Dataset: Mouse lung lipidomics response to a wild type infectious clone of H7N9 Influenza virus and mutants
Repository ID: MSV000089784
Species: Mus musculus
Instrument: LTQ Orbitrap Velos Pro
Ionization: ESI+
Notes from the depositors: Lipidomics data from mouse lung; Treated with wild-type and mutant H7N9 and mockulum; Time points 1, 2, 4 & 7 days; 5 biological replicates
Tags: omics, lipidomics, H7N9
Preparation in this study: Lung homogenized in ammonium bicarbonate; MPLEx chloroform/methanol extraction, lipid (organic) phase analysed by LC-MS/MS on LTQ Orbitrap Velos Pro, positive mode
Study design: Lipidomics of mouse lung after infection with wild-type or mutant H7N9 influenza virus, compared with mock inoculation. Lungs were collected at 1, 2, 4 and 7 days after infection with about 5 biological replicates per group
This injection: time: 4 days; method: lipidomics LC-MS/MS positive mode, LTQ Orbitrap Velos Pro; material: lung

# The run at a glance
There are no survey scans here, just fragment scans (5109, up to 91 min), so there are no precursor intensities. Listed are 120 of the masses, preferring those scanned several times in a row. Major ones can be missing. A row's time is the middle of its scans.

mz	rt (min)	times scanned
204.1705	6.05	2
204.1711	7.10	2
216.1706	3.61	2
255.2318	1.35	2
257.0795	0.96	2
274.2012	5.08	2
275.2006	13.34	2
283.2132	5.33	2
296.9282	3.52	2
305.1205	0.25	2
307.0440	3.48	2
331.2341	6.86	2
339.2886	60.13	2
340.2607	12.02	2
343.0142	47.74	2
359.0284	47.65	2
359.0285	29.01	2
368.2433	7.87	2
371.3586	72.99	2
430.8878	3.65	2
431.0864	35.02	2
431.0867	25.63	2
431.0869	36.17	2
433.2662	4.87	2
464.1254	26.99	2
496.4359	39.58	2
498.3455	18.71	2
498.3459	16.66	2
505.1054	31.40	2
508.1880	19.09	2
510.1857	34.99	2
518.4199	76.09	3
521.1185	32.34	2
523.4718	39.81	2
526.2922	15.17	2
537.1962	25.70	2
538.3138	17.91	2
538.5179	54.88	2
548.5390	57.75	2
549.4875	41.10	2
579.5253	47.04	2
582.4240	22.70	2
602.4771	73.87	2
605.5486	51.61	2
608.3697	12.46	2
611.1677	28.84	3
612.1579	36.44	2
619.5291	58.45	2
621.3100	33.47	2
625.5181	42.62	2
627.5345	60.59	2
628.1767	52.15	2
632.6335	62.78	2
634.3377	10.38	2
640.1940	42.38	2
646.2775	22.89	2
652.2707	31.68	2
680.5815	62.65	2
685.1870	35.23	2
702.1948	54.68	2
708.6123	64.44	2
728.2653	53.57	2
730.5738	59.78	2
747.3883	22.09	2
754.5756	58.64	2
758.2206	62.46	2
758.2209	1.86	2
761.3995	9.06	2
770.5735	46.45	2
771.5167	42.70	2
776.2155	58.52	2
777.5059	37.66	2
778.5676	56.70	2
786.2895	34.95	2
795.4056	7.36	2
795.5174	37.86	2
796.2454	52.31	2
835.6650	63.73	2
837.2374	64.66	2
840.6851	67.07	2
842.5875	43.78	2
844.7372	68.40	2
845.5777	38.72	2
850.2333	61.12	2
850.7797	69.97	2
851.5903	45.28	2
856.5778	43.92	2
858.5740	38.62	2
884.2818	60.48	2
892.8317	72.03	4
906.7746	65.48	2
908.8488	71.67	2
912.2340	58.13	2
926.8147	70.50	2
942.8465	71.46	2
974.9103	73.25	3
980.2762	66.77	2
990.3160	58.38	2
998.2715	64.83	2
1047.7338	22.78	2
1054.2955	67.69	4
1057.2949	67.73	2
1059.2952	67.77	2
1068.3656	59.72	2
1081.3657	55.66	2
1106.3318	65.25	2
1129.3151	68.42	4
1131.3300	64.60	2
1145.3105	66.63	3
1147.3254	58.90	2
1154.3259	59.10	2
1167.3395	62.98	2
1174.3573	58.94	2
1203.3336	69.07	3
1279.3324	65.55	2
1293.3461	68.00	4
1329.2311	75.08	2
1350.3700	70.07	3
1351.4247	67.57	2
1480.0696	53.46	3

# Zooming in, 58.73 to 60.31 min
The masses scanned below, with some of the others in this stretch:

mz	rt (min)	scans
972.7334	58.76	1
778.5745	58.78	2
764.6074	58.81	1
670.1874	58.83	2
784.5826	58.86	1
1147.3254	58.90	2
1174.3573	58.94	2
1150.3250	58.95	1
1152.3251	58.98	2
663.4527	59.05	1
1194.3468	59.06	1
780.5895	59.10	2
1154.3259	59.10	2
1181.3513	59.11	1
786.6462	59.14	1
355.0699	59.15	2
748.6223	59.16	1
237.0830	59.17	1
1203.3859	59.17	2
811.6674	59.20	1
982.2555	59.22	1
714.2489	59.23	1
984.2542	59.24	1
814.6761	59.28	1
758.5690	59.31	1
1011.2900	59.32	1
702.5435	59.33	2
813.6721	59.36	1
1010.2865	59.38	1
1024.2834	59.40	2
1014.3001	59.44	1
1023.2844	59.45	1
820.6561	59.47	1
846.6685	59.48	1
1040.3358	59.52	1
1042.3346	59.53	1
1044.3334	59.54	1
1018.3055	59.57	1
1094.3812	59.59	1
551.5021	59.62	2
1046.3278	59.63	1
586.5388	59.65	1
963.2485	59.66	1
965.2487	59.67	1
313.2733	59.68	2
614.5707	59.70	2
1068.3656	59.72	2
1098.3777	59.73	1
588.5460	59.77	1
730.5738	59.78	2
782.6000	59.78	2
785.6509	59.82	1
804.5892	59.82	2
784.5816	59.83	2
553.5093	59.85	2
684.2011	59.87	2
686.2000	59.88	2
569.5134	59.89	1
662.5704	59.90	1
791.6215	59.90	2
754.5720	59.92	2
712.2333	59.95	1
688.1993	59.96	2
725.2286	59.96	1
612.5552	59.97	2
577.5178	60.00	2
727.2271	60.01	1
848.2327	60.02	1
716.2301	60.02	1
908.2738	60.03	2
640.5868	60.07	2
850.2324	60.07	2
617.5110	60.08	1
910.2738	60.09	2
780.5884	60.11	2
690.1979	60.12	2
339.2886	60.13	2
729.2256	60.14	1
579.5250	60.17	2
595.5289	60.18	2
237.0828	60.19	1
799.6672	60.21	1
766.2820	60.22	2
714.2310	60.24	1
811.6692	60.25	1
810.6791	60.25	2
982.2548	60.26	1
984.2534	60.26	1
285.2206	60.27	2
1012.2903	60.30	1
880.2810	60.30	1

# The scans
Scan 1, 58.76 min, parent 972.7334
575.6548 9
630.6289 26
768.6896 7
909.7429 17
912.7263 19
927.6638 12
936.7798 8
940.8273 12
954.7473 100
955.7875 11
Best ion formula, uncertain: C54H102NO13+.

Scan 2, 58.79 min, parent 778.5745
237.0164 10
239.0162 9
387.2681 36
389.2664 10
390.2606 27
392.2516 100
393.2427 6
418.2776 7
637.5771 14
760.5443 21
The ion is C45H81NO7P+. Confidence 0.97. Class: Glycerophospholipids. This scan alone may not settle the call.
Annotated peaks:
237.0164 = C7H10O7P+
387.2681 = C28H35O+
393.2427 = C26H33O3+

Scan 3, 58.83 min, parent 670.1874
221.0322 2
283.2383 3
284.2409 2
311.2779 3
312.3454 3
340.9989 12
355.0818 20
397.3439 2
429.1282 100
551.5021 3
Reads as siloxane background ion. This scan alone may not settle the call. Confidence 0.93.

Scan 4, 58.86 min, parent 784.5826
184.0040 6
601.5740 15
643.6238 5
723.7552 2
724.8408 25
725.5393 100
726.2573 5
Best ion formula, uncertain: C44H83NO8P+. This scan alone may not settle the call.

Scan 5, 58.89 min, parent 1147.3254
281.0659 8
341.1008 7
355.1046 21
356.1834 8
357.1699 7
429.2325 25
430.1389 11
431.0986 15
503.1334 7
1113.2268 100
Best ion formula, uncertain: C54H60NaO26+. Some main peaks are unassigned, so the spectrum may be mixed.

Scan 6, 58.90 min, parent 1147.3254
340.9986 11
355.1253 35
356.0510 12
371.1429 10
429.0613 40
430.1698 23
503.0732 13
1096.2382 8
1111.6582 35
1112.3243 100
Best ion formula, uncertain: C54H60NaO26+.

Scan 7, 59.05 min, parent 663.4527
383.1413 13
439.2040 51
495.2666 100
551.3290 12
Likely Tris(2,4-di-tert-butylphenyl)phosphate, CC(C)(C)c1ccc(OP(=O)(Oc2ccc(C(C)(C)C)cc2C(C)(C)C)Oc2ccc(C(C)(C)C)cc2C(C)(C)C)c(C(C)(C)C)c1 or a close isomer (C42H63O4P, [M+H]+). Confidence 0.83. Class: Organic phosphoric acids and derivatives.
Ranked candidates for C42H63O4P [M+H]+:
Tris(2,4-di-tert-butylphenyl)phosphate, CC(C)(C)c1ccc(OP(=O)(Oc2ccc(C(C)(C)C)cc2C(C)(C)C)Oc2ccc(C(C)(C)C)cc2C(C)(C)C)c(C(C)(C)C)c1, p=0.43
tris(3,5-ditert-butylphenyl) phosphate, CC(C)(C)c1cc(OP(=O)(Oc2cc(C(C)(C)C)cc(C(C)(C)C)c2)Oc2cc(C(C)(C)C)cc(C(C)(C)C)c2)cc(C(C)(C)C)c1, p=0.03
something else, p=0.54
Annotated peaks:
383.1413 = C22H24O4P+
439.2040 = C26H32O4P+
495.2666 = C30H40O4P+
551.3290 = C34H48O4P+

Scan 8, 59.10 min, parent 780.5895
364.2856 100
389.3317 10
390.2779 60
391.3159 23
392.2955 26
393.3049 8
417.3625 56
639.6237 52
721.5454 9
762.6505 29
Best ion formula, uncertain: C45H83NO7P+. Confidence 0.76.
Annotated peaks:
364.2856 = C22H38NO3+
392.2955 = C27H38NO+

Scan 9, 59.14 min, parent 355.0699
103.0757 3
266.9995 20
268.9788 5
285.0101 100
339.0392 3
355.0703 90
Reads as siloxane background ion. Confidence 0.95.

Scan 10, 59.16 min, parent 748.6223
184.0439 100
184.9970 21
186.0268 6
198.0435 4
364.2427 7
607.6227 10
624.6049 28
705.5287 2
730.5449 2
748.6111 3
Best ion formula, uncertain: C42H87NO7P+. Confidence 0.59.

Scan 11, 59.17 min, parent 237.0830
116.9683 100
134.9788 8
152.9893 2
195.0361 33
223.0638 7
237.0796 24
Reads as inorganic or metal-containing ion. Confidence 0.93.

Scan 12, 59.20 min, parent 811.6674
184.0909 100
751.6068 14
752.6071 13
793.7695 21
Best ion formula, uncertain: C47H92N2O6P+. This ion alone may not settle the call. Some main peaks are unassigned, so the spectrum may be mixed.

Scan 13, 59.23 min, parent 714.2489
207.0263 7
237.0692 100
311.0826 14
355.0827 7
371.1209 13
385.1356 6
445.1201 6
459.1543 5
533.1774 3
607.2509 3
Tentative formulas, best first: C30H46NNaO15P+, score 0.20; C25H50NO18P2+, score 0.17. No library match.

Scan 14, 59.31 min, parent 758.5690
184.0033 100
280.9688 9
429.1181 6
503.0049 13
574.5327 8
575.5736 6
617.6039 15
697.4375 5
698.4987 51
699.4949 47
A weak lead: PC 34:2, C42H80NO8P, [M+H]+. This scan alone may not settle the call. Confidence 0.59.
Annotated peaks:
699.4949 = C39H72O8P+ loss of C3H9N

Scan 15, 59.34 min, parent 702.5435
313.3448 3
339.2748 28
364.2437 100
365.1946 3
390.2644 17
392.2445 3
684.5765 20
Best ion formula, uncertain: C39H77NO7P+. This scan alone may not settle the call.

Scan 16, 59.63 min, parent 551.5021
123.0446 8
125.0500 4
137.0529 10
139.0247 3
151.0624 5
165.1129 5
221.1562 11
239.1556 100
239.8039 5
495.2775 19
The ion is C35H67O4+. This scan alone may not settle the call.

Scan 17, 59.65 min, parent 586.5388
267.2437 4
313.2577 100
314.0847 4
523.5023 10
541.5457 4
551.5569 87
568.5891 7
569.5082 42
Best ion formula, uncertain: C35H72NO5+. This scan alone may not settle the call. Some main peaks are unassigned, so the spectrum may be mixed.

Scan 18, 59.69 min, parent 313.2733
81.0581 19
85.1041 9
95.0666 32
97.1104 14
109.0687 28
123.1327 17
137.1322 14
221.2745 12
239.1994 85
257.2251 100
Best ion formula, uncertain: C19H37O3+.

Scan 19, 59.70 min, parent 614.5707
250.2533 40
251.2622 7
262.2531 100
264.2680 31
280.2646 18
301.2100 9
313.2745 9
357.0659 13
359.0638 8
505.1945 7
Best ion formula, uncertain: C37H76NO5+. This scan alone may not settle the call. Confidence 0.75.
Annotated peaks:
250.2533 = C17H32N+
262.2531 = C18H32N+
264.2680 = C18H34N+
280.2646 = C18H34NO+
313.2745 = C19H37O3+

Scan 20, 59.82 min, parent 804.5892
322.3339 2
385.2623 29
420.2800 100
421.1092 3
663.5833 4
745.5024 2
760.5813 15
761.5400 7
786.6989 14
The ion is C47H83NO7P+. Confidence 0.98. Class: Glycerophospholipids. This scan alone may not settle the call.
Annotated peaks:
385.2623 = C24H35NO3+•

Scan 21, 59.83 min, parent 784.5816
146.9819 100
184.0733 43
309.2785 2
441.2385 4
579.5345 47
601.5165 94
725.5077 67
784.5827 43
Best ion formula, uncertain: C42H84NNaO8P+. Confidence 0.63. Class: Glycerophospholipids.
Annotated peaks:
146.9819 = C2H5NaO4P+
441.2385 = C21H39NaO6P+
601.5165 = C37H70NaO4+
725.5077 = C39H75NaO8P+ loss of C3H9N
784.5827 = precursor

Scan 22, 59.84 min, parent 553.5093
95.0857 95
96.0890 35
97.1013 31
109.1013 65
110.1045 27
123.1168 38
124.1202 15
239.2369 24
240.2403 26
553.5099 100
Small ions: 123.1168 C9H15+, 109.1013 C8H13+, 97.1013 C7H13+, 95.0857 C7H11+. Formula: undetermined. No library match.

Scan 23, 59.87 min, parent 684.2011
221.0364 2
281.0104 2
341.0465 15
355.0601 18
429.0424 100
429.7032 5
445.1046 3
Reads as siloxane background ion. This scan alone may not settle the call. Confidence 0.93.

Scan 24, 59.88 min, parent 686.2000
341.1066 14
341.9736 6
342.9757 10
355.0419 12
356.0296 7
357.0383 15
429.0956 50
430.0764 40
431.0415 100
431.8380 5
Reads as siloxane background ion. This scan alone may not settle the call. Confidence 0.93.

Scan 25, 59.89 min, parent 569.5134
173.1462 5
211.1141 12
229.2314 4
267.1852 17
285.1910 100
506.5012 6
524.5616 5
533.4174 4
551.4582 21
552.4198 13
Best ion formula, uncertain: C35H69O5+. This scan alone may not settle the call. Some main peaks are unassigned, so the spectrum may be mixed.

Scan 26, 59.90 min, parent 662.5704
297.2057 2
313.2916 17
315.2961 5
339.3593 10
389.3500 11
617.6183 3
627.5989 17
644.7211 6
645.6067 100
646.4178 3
Best ion formula, uncertain: C39H77NNaO5+. This ion alone may not settle the call. Some main peaks are unassigned, so the spectrum may be mixed.

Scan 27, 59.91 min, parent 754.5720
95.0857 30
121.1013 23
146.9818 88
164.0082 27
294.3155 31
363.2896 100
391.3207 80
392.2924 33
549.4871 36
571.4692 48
Best ion formula, uncertain: C43H81NO7P+. Confidence 0.87. Class: Glycerophospholipids.
Annotated peaks:
95.0857 = C7H11+
121.1013 = C9H13+
294.3155 = C20H40N+
363.2896 = C23H39O3+
391.3207 = C25H43O3+
392.2924 = C20H43NO4P+
549.4871 = C35H65O4+

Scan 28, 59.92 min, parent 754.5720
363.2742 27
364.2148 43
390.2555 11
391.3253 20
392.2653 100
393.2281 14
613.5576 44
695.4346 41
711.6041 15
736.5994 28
Best ion formula, uncertain: C43H81NO7P+. This scan alone may not settle the call.

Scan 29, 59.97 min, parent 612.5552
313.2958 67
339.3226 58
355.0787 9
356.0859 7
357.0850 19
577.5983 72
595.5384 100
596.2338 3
Best ion formula, uncertain: C37H74NO5+. Some main peaks are unassigned, so the spectrum may be mixed.

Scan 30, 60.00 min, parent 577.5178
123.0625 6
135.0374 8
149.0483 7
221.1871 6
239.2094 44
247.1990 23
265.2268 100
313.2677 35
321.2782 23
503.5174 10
The ion is C37H69O4+. This scan alone may not settle the call.

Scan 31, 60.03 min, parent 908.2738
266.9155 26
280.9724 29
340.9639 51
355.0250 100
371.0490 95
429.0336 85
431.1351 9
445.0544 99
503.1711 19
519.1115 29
Reads as siloxane background ion. This scan alone may not settle the call. Confidence 0.93.

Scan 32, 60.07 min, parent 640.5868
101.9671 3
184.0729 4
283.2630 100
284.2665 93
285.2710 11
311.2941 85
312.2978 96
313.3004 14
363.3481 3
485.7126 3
Best ion formula, uncertain: C39H78NO5+.

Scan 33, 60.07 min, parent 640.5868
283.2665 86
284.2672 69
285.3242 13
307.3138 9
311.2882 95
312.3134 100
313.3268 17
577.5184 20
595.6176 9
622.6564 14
Best ion formula, uncertain: C39H78NO5+. Some main peaks are unassigned, so the spectrum may be mixed.

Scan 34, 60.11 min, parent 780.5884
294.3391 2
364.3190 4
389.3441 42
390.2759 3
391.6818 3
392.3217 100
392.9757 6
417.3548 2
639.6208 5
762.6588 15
Best ion formula, uncertain: C45H83NO7P+. Confidence 0.56.

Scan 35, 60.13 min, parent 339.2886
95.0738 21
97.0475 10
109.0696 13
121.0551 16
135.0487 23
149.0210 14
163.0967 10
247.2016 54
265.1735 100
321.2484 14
The ion is C21H39O3+. This scan alone may not settle the call. Some main peaks are unassigned, so the spectrum may be mixed.

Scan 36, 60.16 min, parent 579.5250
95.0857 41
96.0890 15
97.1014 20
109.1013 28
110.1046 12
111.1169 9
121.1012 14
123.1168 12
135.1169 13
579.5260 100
Small ions: 135.1169 C10H15+, 123.1168 C9H15+, 121.1012 C9H13+, 111.1169 C8H15+, 109.1013 C8H13+, 97.1014 C7H13+, 95.0857 C7H11+. Formula: undetermined. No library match.

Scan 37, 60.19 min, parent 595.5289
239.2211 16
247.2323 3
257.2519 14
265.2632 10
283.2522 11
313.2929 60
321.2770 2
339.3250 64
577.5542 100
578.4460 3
The ion is C37H71O5+. This scan alone may not settle the call. Some main peaks are unassigned, so the spectrum may be mixed.

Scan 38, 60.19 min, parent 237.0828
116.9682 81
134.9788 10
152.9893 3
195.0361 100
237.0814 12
Reads as inorganic or metal-containing ion. Confidence 0.93.

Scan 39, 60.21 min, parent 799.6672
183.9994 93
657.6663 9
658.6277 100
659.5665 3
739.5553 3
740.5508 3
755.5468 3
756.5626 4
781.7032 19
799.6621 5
Best ion formula, uncertain: C46H92N2O6P+. This scan alone may not settle the call.

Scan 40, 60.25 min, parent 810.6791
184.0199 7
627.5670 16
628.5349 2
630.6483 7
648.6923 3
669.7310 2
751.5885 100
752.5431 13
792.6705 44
Best ion formula, uncertain: C48H92NO8+. This scan alone may not settle the call.

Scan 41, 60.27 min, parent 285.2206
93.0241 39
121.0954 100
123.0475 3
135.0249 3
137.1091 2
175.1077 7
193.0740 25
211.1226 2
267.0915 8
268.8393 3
The ion is C20H29O+. This scan alone may not settle the call. Some main peaks are unassigned, so the spectrum may be mixed.

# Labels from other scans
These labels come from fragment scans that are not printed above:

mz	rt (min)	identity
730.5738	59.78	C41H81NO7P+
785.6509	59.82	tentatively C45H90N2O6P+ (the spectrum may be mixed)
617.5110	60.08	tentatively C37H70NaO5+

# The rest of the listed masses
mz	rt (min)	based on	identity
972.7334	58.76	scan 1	tentatively C54H102NO13+
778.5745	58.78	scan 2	probably C45H81NO7P+
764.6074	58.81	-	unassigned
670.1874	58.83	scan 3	probably a siloxane background ion
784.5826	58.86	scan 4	tentatively C44H83NO8P+
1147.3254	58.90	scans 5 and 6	tentatively C54H60NaO26+ (the spectrum may be mixed)
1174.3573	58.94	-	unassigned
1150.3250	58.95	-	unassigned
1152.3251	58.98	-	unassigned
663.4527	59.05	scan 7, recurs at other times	likely Tris(2,4-di-tert-butylphenyl)phosphate or an isomer, C42H63O4P [M+H]+, usually a lab contaminant (perhaps background, or a peak's tail)
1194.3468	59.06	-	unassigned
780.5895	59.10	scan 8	tentatively C45H83NO7P+
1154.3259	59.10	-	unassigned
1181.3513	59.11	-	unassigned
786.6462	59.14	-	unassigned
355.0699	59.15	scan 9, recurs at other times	probably a siloxane background ion (perhaps background, or a peak's tail)
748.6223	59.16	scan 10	tentatively C42H87NO7P+
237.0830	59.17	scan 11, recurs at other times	probably an inorganic or metal-containing ion (perhaps background, or a peak's tail)
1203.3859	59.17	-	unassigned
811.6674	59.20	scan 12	tentatively C47H92N2O6P+ (the spectrum may be mixed)
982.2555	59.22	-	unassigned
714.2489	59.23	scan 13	unassigned
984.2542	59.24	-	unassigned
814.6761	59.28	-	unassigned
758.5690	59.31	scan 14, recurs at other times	tentatively PC 34:2, C42H80NO8P [M+H]+ (perhaps background, or a peak's tail)
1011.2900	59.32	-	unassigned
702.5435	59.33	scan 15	tentatively C39H77NO7P+
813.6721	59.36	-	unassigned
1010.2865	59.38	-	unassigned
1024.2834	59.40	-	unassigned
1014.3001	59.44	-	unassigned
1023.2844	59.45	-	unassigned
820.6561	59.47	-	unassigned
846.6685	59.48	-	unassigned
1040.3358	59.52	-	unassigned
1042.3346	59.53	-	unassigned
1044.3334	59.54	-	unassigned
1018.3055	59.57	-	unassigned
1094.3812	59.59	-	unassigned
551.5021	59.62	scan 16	probably C35H67O4+
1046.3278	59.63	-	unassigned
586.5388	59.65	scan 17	tentatively C35H72NO5+ (the spectrum may be mixed)
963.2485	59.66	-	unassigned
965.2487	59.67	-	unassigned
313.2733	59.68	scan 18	tentatively C19H37O3+
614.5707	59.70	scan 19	tentatively C37H76NO5+
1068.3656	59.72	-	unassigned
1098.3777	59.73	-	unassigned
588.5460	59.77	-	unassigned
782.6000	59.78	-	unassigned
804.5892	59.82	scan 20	probably C47H83NO7P+
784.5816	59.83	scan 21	tentatively C42H84NNaO8P+
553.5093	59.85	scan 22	unassigned
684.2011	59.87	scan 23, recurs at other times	probably a siloxane background ion (perhaps background, or a peak's tail)
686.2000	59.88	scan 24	probably a siloxane background ion
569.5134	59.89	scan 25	tentatively C35H69O5+ (the spectrum may be mixed)
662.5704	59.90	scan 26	tentatively C39H77NNaO5+ (the spectrum may be mixed)
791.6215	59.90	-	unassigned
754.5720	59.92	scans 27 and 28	tentatively C43H81NO7P+
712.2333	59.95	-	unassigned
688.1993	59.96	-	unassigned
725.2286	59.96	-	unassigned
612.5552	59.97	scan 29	tentatively C37H74NO5+ (the spectrum may be mixed)
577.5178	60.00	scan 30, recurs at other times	probably C37H69O4+ (perhaps background, or a peak's tail)
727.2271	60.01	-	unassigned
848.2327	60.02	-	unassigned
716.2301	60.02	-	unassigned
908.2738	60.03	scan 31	probably a siloxane background ion
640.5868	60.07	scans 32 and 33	tentatively C39H78NO5+
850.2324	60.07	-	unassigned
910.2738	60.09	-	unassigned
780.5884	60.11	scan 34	tentatively C45H83NO7P+
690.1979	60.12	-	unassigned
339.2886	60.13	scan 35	probably C21H39O3+ (the spectrum may be mixed)
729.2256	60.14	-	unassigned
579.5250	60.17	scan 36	unassigned
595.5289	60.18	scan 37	probably C37H71O5+ (the spectrum may be mixed)
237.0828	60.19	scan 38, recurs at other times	probably an inorganic or metal-containing ion (perhaps background, or a peak's tail)
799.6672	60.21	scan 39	tentatively C46H92N2O6P+
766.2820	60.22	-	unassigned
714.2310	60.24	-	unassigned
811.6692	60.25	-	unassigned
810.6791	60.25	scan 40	tentatively C48H92NO8+
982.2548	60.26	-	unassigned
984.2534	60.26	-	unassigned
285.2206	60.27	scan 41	probably C20H29O+ (the spectrum may be mixed)
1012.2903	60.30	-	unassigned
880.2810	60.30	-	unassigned